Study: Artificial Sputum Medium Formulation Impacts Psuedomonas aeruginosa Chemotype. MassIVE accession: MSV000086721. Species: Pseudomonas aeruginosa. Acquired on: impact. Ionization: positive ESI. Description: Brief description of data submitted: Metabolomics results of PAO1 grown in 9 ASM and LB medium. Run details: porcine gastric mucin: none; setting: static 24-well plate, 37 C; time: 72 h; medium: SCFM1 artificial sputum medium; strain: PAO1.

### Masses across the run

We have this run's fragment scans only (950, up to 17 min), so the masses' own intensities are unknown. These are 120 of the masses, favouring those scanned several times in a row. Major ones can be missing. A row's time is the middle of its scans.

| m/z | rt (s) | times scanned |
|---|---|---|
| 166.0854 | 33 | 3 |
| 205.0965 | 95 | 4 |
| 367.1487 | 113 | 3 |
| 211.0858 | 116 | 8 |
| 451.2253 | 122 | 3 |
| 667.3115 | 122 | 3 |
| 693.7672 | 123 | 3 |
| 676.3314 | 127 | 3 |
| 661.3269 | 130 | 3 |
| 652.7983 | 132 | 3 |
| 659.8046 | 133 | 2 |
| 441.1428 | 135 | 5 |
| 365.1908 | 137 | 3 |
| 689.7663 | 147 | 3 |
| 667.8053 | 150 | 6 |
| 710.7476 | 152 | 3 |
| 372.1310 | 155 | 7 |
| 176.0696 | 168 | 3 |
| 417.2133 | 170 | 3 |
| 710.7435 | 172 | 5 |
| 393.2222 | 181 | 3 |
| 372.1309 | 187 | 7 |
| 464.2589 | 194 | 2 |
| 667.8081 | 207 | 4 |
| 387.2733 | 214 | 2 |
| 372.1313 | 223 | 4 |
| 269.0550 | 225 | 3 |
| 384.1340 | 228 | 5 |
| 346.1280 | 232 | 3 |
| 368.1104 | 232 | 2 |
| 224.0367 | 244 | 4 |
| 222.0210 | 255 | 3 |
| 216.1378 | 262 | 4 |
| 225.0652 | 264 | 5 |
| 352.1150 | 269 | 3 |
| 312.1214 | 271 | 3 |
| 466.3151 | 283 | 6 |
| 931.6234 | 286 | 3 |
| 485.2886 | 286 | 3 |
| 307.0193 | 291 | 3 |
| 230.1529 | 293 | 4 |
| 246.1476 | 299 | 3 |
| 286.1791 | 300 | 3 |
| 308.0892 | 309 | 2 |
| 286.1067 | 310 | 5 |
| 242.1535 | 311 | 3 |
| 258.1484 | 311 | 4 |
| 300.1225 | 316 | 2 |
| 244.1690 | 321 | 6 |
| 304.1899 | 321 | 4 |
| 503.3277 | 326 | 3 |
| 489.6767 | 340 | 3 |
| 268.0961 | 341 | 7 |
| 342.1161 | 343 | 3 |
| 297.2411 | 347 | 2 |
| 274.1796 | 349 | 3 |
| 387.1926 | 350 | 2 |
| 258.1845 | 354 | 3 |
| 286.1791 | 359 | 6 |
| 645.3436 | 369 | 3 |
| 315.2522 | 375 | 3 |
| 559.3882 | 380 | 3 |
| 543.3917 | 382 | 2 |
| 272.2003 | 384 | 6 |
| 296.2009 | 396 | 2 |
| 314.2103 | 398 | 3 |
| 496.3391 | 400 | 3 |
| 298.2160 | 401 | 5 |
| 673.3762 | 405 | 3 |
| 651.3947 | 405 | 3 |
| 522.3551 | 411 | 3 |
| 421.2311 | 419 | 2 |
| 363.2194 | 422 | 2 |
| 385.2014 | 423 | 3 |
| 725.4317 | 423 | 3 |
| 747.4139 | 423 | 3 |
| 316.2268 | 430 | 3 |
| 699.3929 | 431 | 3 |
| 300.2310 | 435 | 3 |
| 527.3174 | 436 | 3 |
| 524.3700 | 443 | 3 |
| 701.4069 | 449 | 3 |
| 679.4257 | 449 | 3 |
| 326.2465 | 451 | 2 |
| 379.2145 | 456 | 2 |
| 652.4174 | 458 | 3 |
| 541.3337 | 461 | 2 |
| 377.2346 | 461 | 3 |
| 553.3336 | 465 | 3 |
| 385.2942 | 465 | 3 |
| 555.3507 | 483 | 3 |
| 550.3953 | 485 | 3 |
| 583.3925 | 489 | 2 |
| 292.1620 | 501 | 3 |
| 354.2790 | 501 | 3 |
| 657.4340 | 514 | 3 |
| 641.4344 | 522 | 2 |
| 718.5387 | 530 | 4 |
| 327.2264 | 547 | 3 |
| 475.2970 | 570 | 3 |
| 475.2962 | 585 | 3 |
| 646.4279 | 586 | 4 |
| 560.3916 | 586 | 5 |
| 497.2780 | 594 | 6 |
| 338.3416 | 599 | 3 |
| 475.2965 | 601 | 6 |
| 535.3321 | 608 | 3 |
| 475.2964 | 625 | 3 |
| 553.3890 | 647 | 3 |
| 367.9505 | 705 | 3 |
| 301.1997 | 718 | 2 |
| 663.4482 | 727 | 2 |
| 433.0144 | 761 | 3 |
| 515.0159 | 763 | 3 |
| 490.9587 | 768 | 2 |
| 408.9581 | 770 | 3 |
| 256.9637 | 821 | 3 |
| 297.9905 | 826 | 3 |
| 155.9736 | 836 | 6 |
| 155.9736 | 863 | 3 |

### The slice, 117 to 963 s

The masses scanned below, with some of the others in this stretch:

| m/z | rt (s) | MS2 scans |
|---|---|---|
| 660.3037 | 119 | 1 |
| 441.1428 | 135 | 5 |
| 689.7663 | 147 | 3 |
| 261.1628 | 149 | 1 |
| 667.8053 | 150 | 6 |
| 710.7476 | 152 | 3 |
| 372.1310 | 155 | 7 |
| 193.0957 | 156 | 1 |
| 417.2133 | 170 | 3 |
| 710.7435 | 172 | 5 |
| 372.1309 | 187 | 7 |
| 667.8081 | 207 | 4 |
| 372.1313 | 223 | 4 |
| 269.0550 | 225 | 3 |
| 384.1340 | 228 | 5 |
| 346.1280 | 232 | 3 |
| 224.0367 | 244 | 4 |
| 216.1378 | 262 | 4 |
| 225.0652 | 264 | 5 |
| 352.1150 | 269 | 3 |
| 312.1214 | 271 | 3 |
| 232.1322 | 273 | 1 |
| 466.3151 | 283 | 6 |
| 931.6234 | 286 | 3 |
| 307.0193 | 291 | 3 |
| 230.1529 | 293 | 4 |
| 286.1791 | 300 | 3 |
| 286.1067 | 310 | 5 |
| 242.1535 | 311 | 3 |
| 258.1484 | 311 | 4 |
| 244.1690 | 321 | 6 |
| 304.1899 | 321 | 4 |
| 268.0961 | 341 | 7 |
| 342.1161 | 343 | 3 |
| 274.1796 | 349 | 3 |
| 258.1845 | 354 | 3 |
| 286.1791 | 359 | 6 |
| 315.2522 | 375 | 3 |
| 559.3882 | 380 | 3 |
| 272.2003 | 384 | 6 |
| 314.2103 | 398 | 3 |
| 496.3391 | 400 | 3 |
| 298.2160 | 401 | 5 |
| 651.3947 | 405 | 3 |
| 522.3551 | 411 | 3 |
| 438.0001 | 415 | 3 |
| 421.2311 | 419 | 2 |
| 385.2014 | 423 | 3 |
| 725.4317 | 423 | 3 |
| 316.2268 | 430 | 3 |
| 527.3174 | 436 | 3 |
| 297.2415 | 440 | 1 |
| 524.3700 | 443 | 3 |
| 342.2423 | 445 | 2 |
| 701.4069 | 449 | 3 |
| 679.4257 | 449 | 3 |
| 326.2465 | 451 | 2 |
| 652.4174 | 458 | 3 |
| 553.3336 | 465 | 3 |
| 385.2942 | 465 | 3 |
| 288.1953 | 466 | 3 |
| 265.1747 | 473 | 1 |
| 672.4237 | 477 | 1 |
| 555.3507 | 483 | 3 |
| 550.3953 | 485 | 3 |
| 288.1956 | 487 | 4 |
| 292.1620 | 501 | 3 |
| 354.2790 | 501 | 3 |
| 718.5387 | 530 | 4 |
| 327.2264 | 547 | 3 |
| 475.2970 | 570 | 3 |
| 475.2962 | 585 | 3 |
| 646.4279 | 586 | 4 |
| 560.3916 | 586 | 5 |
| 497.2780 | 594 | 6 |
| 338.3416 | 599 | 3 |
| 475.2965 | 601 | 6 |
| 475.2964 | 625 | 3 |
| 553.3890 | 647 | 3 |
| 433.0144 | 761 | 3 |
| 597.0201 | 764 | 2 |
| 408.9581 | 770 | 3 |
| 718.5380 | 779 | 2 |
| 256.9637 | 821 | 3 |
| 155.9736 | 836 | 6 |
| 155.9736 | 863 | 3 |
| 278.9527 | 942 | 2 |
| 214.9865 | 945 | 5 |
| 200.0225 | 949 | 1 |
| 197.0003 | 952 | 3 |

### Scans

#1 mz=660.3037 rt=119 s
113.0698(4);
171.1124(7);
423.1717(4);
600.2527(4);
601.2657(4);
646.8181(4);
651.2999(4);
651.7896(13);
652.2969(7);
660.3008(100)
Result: Not annotated.

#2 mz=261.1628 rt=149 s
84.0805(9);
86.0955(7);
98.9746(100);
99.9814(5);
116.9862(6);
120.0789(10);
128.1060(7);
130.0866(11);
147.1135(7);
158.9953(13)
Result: By mass alone: 130.0866 C6H12NO2+, 86.0955 C5H12N+, 84.0805 C5H10N+.

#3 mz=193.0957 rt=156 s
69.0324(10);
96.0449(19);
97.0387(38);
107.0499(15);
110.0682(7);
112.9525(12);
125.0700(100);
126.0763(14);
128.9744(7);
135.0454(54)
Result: Likely formula C10H12N2O2 ([M+H]+, ion C10H13N2O2+). This scan alone may not settle the call. Estimated probability 0.74.
Peak formulas, by exact mass:
  125.0700: C6H9N2O+ (C4H4O lost)
  97.0387: C4H5N2O+ (C6H8O lost)
  96.0449: C5H6NO+ (C5H7NO lost)
  69.0324: C4H5O+

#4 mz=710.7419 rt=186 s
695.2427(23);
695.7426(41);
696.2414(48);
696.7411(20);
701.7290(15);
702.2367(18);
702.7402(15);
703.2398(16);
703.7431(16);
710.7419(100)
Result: Not annotated.

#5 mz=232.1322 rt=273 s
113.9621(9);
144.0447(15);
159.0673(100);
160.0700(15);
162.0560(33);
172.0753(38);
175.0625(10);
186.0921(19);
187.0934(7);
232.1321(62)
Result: Likely formula C14H17NO2 ([M+H]+, ion C14H18NO2+). This scan alone may not settle the call. Estimated probability 0.77.
Peak formulas, by exact mass:
  232.1321: precursor
  172.0753: C11H10NO+ (C3H8O lost)
  144.0447: C9H6NO+ (C5H12O lost)

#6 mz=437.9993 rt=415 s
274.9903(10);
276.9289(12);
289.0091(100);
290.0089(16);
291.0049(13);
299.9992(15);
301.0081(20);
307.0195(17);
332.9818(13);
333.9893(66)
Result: Unknown.

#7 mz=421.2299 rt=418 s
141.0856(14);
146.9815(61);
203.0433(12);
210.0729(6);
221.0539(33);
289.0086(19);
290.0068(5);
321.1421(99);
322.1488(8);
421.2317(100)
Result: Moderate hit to Tri(butoxyethyl)phosphate, CCCCOCCOP(=O)(OCCOCCCC)OCCOCCCC; C18H39O7P as [M+Na]+. The formula is firmer than the structure. Compound class: Organic phosphoric acids and derivatives.
Peak formulas, by exact mass:
  421.2317: precursor
  321.1421: C12H27NaO6P+
  221.0539: C6H15NaO5P+
  203.0433: C6H13NaO4P+
  146.9815: C2H5NaO4P+

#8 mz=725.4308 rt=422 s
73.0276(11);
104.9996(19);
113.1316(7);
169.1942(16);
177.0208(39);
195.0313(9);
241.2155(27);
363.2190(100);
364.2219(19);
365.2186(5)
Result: Ion formula C36H69O10S2+; adduct and structure open. Estimated probability 0.92.
Peak formulas, by exact mass:
  365.2186: C18H37O3S2+
  363.2190: C18H35O5S+
  241.2155: C15H29O2+
  195.0313: C6H11O5S+
  177.0208: C6H9O4S+
  169.1942: C12H25+
  113.1316: C8H17+
  104.9996: C3H5O2S+
  73.0276: C3H5O2+

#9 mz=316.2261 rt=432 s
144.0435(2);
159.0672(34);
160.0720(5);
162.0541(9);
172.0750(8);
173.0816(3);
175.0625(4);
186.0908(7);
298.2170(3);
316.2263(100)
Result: Likely formula C20H29NO2 ([M+H]+, ion C20H30NO2+). Estimated probability 1.00. Likely class: Quinolines and derivatives.
Peak formulas, by exact mass:
  316.2263: precursor
  298.2170: C20H28NO+ (H2O lost)
  186.0908: C12H12NO+
  172.0750: C11H10NO+
  162.0541: C9H8NO2+
  144.0435: C9H6NO+
Ranked candidates for C20H29NO2 [M+H]+:
  CCCCCCCCCCCc1cc(O)c2ccccc2[n+]1[O-] (in silico) (0.13)
  not listed (0.87)

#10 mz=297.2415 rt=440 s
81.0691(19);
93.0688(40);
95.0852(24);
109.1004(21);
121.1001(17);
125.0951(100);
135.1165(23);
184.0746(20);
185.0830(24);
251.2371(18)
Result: Ion formula C18H33O3+; adduct and structure open. Estimated probability 0.99.
Peak formulas, by exact mass:
  251.2371: C17H31O+ (CH2O2 lost)
  135.1165: C10H15+
  125.0951: C8H13O+
  121.1001: C9H13+
  109.1004: C8H13+
  95.0852: C7H11+
  93.0688: C7H9+
  81.0691: C6H9+

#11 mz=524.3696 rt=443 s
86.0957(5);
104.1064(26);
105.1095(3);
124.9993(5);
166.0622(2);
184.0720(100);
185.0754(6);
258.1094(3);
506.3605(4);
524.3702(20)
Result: Fragments are those of a lysophosphatidylcholine. Mass fits LPC 18:0, C26H54NO7P, as [M+H]+.
Peak formulas, by exact mass:
  524.3702: precursor
  184.0720: C5H15NO4P+
  124.9993: C2H6O4P+
  104.1064: C5H14NO+
  86.0957: C5H12N+

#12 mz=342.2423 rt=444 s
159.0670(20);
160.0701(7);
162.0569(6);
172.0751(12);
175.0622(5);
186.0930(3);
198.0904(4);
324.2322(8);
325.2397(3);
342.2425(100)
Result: Likely formula C22H31NO2 ([M+H]+, ion C22H32NO2+). Estimated probability 0.93. Likely class: Quinolines and derivatives.
Peak formulas, by exact mass:
  324.2322: C22H30NO+ (H2O lost)
  198.0904: C13H12NO+
  172.0751: C11H10NO+

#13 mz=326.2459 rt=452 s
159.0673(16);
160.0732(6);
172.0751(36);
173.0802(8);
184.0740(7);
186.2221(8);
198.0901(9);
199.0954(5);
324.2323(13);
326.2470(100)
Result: Likely formula C22H31NO ([M+H]+, ion C22H32NO+). Estimated probability 0.94. Likely class: Quinolines and derivatives.
Peak formulas, by exact mass:
  326.2470: precursor
  198.0901: C13H12NO+
  172.0751: C11H10NO+

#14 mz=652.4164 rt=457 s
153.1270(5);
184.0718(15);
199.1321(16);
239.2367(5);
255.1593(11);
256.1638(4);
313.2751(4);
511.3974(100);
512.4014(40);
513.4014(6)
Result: Ion formula C32H63NO10P+; adduct and structure open. Estimated probability 0.98. Likely class: Glycerophospholipids.
Peak formulas, by exact mass:
  511.3974: C30H55O6+
  255.1593: C14H23O4+
  239.2367: C16H31O+
  199.1321: C11H19O3+
  184.0718: C5H15NO4P+
  153.1270: C10H17O+

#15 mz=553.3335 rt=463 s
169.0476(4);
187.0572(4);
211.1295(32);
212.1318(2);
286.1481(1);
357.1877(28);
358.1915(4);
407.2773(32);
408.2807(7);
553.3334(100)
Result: Likely formula C28H50O9 ([M+Na]+, ion C28H50NaO9+). Estimated probability 0.98. Likely class: Fatty Acyls.
Peak formulas, by exact mass:
  553.3334: precursor
  211.1295: C10H20NaO3+
  187.0572: C6H12NaO5+
Ranked candidates for C28H50O9 [M+Na]+:
  CCCCCCC=CCC(CC(=O)OC(CCCCCCC)CC(=O)O)OC1OC(C)C(O)C(O)C1O (0.12)
  CCCCCCCC=CC(CC(=O)O)OC(=O)CC(CCCCCCC)OC1OC(C)C(O)C(O)C1O (in silico) (0.11)
  not listed (0.77)

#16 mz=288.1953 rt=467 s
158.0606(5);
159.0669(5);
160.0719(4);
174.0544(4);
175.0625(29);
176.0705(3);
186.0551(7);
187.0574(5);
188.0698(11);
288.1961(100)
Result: Ion formula C18H26NO2+; adduct and structure open. Estimated probability 0.98. Likely class: Quinolines and derivatives.
Peak formulas, by exact mass:
  288.1961: precursor
  188.0698: C11H10NO2+
  176.0705: C10H10NO2+
  174.0544: C10H8NO2+

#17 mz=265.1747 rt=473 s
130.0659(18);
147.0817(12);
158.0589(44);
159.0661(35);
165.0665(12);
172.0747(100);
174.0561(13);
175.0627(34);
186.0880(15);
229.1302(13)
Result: Not annotated.

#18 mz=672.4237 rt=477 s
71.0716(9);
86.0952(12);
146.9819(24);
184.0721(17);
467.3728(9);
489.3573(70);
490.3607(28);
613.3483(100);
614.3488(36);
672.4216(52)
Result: Lipid PC 25:1;O (C33H64NO9P, [M+Na]+); chains and positions are not fixed. Estimated probability 0.94.
Peak formulas, by exact mass:
  672.4216: precursor
  613.3483: C30H55NaO9P+ (C3H9N lost)
  146.9819: C2H5NaO4P+
  86.0952: C5H12N+

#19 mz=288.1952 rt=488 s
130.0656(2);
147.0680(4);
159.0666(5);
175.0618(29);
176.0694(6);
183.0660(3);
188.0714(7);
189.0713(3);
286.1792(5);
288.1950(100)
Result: Ion formula C18H26NO2+; adduct and structure open. Estimated probability 1.00. Likely class: Quinolines and derivatives.
Peak formulas, by exact mass:
  288.1950: precursor
  176.0694: C10H10NO2+
  130.0656: C9H8N+

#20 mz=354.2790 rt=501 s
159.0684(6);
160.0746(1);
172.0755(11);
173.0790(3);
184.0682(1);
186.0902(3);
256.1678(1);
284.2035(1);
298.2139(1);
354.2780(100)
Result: Likely formula C24H35NO ([M+H]+, ion C24H36NO+). Estimated probability 0.98. Likely class: Quinolines and derivatives.
Peak formulas, by exact mass:
  354.2780: precursor
  298.2139: C20H28NO+ (C4H8 lost)
  256.1678: C17H22NO+ (C7H14 lost)
  186.0902: C12H12NO+
  172.0755: C11H10NO+
Ranked candidates for C24H35NO [M+H]+:
  CCCCCCCCC=CCCCCCc1cc(=O)c2ccccc2[nH]1 (in silico) (0.12)
  not listed (0.88)

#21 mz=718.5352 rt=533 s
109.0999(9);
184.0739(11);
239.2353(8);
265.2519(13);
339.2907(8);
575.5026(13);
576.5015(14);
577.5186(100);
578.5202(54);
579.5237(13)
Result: Ion formula C39H77NO8P+; adduct and structure open. Estimated probability 1.00. Likely class: Glycerophospholipids.
Peak formulas, by exact mass:
  578.5202: C33H73NO4P+
  577.5186: C37H69O4+
  575.5026: C37H67O4+
  265.2519: C18H33O+
  239.2353: C16H31O+
  109.0999: C8H13+

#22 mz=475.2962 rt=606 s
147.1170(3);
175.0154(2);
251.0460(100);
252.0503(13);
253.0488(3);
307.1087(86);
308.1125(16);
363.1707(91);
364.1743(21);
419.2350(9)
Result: Likely formula C28H43O4P ([M+H]+, ion C28H44O4P+). Estimated probability 0.90. Likely class: Organic phosphoric acids and derivatives.
Peak formulas, by exact mass:
  419.2350: C24H36O4P+ (C4H8 lost)
  363.1707: C20H28O4P+
  307.1087: C16H20O4P+

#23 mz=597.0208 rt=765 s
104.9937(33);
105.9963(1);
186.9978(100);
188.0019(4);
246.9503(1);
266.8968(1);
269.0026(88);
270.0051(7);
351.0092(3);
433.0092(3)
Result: Probably not a sample metabolite as such: salt cluster ion, C14H21O14Na8+. Estimated probability 0.94.

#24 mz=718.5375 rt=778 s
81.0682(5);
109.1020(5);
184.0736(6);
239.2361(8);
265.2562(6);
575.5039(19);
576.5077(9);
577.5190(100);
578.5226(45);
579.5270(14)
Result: Ion formula C39H77NO8P+; adduct and structure open. Estimated probability 0.99. Likely class: Glycerophospholipids.
Peak formulas, by exact mass:
  577.5190: C37H69O4+
  575.5039: C37H67O4+
  239.2361: C16H31O+
  109.1020: C8H13+
  81.0682: C6H9+

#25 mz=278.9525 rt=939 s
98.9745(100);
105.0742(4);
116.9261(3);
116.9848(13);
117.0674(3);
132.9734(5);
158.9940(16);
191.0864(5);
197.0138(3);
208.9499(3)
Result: Likely inorganic or metal-containing ion. Estimated probability 0.80.

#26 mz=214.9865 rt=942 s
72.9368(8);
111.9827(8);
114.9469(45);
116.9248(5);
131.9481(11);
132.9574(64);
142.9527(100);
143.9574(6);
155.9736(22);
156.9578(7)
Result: Likely inorganic or metal-containing ion. Estimated probability 0.80.

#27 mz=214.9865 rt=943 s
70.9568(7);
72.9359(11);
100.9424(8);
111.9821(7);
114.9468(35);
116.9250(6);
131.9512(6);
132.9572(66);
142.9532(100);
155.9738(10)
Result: Likely inorganic or metal-containing ion. Estimated probability 0.80.

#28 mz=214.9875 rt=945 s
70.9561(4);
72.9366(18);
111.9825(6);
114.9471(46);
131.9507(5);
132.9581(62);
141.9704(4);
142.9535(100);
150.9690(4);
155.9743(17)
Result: Likely inorganic or metal-containing ion. Estimated probability 0.80.

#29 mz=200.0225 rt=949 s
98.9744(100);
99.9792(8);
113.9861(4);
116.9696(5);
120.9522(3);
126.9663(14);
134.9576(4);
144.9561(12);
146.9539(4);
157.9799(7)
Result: Likely inorganic or metal-containing ion. Estimated probability 0.80.

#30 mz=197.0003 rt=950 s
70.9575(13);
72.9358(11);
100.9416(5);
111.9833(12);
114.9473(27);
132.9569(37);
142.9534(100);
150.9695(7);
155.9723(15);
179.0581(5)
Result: Likely inorganic or metal-containing ion. Estimated probability 0.80.

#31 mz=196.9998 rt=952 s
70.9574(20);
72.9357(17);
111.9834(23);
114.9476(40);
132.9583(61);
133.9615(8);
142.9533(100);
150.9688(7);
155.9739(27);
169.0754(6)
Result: Likely inorganic or metal-containing ion. Estimated probability 0.80.

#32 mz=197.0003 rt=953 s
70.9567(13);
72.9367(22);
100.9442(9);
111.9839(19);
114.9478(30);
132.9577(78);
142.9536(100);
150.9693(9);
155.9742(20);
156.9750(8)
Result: Likely inorganic or metal-containing ion. Estimated probability 0.80.

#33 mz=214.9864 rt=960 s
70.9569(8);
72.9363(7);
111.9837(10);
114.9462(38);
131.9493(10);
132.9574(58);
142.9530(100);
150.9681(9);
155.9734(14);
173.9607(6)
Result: Likely inorganic or metal-containing ion. Estimated probability 0.80.

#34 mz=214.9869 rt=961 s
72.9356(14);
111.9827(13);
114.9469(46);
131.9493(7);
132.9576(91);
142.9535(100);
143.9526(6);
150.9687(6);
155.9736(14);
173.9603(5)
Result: Likely inorganic or metal-containing ion. Estimated probability 0.80.

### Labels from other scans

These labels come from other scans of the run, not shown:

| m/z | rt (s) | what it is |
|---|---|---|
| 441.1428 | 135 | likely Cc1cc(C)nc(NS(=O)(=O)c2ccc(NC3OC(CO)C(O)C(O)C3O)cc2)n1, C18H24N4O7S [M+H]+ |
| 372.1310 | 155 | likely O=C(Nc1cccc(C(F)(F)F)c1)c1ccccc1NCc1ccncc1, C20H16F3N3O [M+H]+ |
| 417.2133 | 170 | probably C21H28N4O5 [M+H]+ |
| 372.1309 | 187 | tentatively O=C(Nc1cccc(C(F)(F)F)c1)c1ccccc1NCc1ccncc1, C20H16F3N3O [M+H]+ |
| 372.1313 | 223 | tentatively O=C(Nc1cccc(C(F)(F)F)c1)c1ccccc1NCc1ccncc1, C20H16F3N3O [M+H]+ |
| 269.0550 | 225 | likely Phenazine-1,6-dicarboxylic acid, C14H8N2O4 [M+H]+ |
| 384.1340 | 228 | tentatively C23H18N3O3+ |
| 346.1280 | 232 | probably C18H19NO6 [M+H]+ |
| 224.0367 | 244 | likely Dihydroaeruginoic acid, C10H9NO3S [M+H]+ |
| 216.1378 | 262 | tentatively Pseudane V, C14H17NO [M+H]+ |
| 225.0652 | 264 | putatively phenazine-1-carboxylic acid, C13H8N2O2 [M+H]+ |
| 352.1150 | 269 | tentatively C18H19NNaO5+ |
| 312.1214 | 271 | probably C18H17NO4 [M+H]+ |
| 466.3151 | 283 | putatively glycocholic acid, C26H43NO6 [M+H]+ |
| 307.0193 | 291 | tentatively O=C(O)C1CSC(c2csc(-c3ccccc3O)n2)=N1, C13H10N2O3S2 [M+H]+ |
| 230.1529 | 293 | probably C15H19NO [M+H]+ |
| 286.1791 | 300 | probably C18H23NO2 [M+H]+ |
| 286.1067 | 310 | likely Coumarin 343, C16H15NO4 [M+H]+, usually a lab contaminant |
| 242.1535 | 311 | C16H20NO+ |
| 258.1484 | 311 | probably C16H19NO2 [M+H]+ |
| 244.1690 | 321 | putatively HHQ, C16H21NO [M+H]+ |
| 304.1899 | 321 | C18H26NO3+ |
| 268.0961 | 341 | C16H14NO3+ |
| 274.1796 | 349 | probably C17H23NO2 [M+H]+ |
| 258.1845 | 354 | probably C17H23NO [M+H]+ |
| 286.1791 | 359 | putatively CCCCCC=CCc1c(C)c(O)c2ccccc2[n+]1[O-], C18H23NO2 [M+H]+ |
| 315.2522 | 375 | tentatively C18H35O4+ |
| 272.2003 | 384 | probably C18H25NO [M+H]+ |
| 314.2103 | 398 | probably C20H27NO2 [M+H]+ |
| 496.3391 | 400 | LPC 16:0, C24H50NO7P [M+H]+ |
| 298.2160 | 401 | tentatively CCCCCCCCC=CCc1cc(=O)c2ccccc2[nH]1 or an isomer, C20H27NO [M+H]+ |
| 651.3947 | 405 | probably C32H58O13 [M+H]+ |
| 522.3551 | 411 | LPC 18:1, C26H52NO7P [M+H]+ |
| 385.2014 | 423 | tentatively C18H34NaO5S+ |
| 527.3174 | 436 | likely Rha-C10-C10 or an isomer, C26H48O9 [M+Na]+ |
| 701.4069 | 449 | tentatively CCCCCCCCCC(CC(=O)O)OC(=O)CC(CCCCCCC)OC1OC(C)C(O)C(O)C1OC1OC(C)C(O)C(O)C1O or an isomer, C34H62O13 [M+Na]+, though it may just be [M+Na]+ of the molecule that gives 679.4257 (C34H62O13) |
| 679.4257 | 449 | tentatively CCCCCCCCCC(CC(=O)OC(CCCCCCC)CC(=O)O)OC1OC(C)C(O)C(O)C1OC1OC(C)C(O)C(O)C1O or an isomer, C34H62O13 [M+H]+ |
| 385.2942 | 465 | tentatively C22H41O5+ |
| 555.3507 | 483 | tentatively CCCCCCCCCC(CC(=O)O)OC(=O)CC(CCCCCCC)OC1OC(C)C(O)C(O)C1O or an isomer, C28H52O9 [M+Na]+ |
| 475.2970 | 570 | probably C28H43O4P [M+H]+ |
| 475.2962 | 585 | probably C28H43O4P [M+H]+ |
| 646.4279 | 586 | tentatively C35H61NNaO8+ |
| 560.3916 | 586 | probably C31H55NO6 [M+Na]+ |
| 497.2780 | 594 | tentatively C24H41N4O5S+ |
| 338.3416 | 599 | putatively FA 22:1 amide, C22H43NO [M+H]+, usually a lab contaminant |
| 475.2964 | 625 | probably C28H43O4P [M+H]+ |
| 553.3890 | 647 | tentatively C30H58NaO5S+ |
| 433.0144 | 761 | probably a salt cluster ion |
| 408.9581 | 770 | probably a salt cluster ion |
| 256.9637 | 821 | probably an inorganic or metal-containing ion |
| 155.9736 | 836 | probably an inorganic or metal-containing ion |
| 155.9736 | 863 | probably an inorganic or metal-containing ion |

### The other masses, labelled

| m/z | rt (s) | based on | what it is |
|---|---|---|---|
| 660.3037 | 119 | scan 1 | unlabelled |
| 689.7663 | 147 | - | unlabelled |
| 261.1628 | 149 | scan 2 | unlabelled |
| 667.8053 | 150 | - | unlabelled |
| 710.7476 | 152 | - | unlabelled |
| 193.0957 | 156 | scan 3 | probably C10H12N2O2 [M+H]+ |
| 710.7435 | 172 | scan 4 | unlabelled |
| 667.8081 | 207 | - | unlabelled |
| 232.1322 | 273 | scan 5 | probably C14H17NO2 [M+H]+ |
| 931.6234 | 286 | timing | probably [2M+H]+ of the molecule that gives 466.3151 (putatively glycocholic acid) |
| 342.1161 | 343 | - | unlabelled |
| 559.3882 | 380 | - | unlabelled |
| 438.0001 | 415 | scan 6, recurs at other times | unlabelled (perhaps background, or a peak's tail) |
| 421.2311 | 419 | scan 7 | tentatively Tri(butoxyethyl)phosphate or an isomer, C18H39O7P [M+Na]+, usually a lab contaminant |
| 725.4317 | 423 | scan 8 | C36H69O10S2+ |
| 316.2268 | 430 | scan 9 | probably C20H29NO2 [M+H]+ |
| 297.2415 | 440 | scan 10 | C18H33O3+ |
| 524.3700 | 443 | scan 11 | LPC 18:0, C26H54NO7P [M+H]+ |
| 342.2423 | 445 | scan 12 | probably C22H31NO2 [M+H]+ |
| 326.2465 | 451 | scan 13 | probably C22H31NO [M+H]+ |
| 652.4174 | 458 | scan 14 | C32H63NO10P+ |
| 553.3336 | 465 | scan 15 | probably C28H50O9 [M+Na]+ |
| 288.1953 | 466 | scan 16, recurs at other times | C18H26NO2+ (perhaps background, or a peak's tail) |
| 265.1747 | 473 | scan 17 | unlabelled |
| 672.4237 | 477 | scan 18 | PC 25:1;O, C33H64NO9P [M+Na]+ |
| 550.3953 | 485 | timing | probably [M+NH4]+ of the molecule that gives 555.3507 (C28H52O9) |
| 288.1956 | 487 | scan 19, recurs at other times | C18H26NO2+ (perhaps background, or a peak's tail) |
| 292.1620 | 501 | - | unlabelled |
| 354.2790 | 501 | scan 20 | probably C24H35NO [M+H]+ |
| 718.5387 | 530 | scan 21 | C39H77NO8P+ |
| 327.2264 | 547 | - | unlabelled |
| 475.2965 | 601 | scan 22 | probably C28H43O4P [M+H]+ |
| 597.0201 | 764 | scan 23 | probably a salt cluster ion |
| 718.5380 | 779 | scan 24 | C39H77NO8P+ |
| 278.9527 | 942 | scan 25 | probably an inorganic or metal-containing ion |
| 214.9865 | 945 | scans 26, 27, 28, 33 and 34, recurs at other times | probably an inorganic or metal-containing ion (perhaps background, or a peak's tail) |
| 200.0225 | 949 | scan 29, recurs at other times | probably an inorganic or metal-containing ion (perhaps background, or a peak's tail) |
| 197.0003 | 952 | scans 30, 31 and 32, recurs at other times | probably an inorganic or metal-containing ion (perhaps background, or a peak's tail) |

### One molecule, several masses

- At 283 s, 2 masses probably come from one molecule, putatively glycocholic acid (C26H43NO6): 466.3151 [M+H]+ and 931.6234 [2M+H]+.
- At 483 s, 2 masses probably come from one molecule, tentatively CCCCCCCCCC(CC(=O)O)OC(=O)CC(CCCCCCC)OC1OC(C)C(O)C(O)C1O or an isomer (C28H52O9): 555.3507 [M+Na]+ and 550.3953 [M+NH4]+.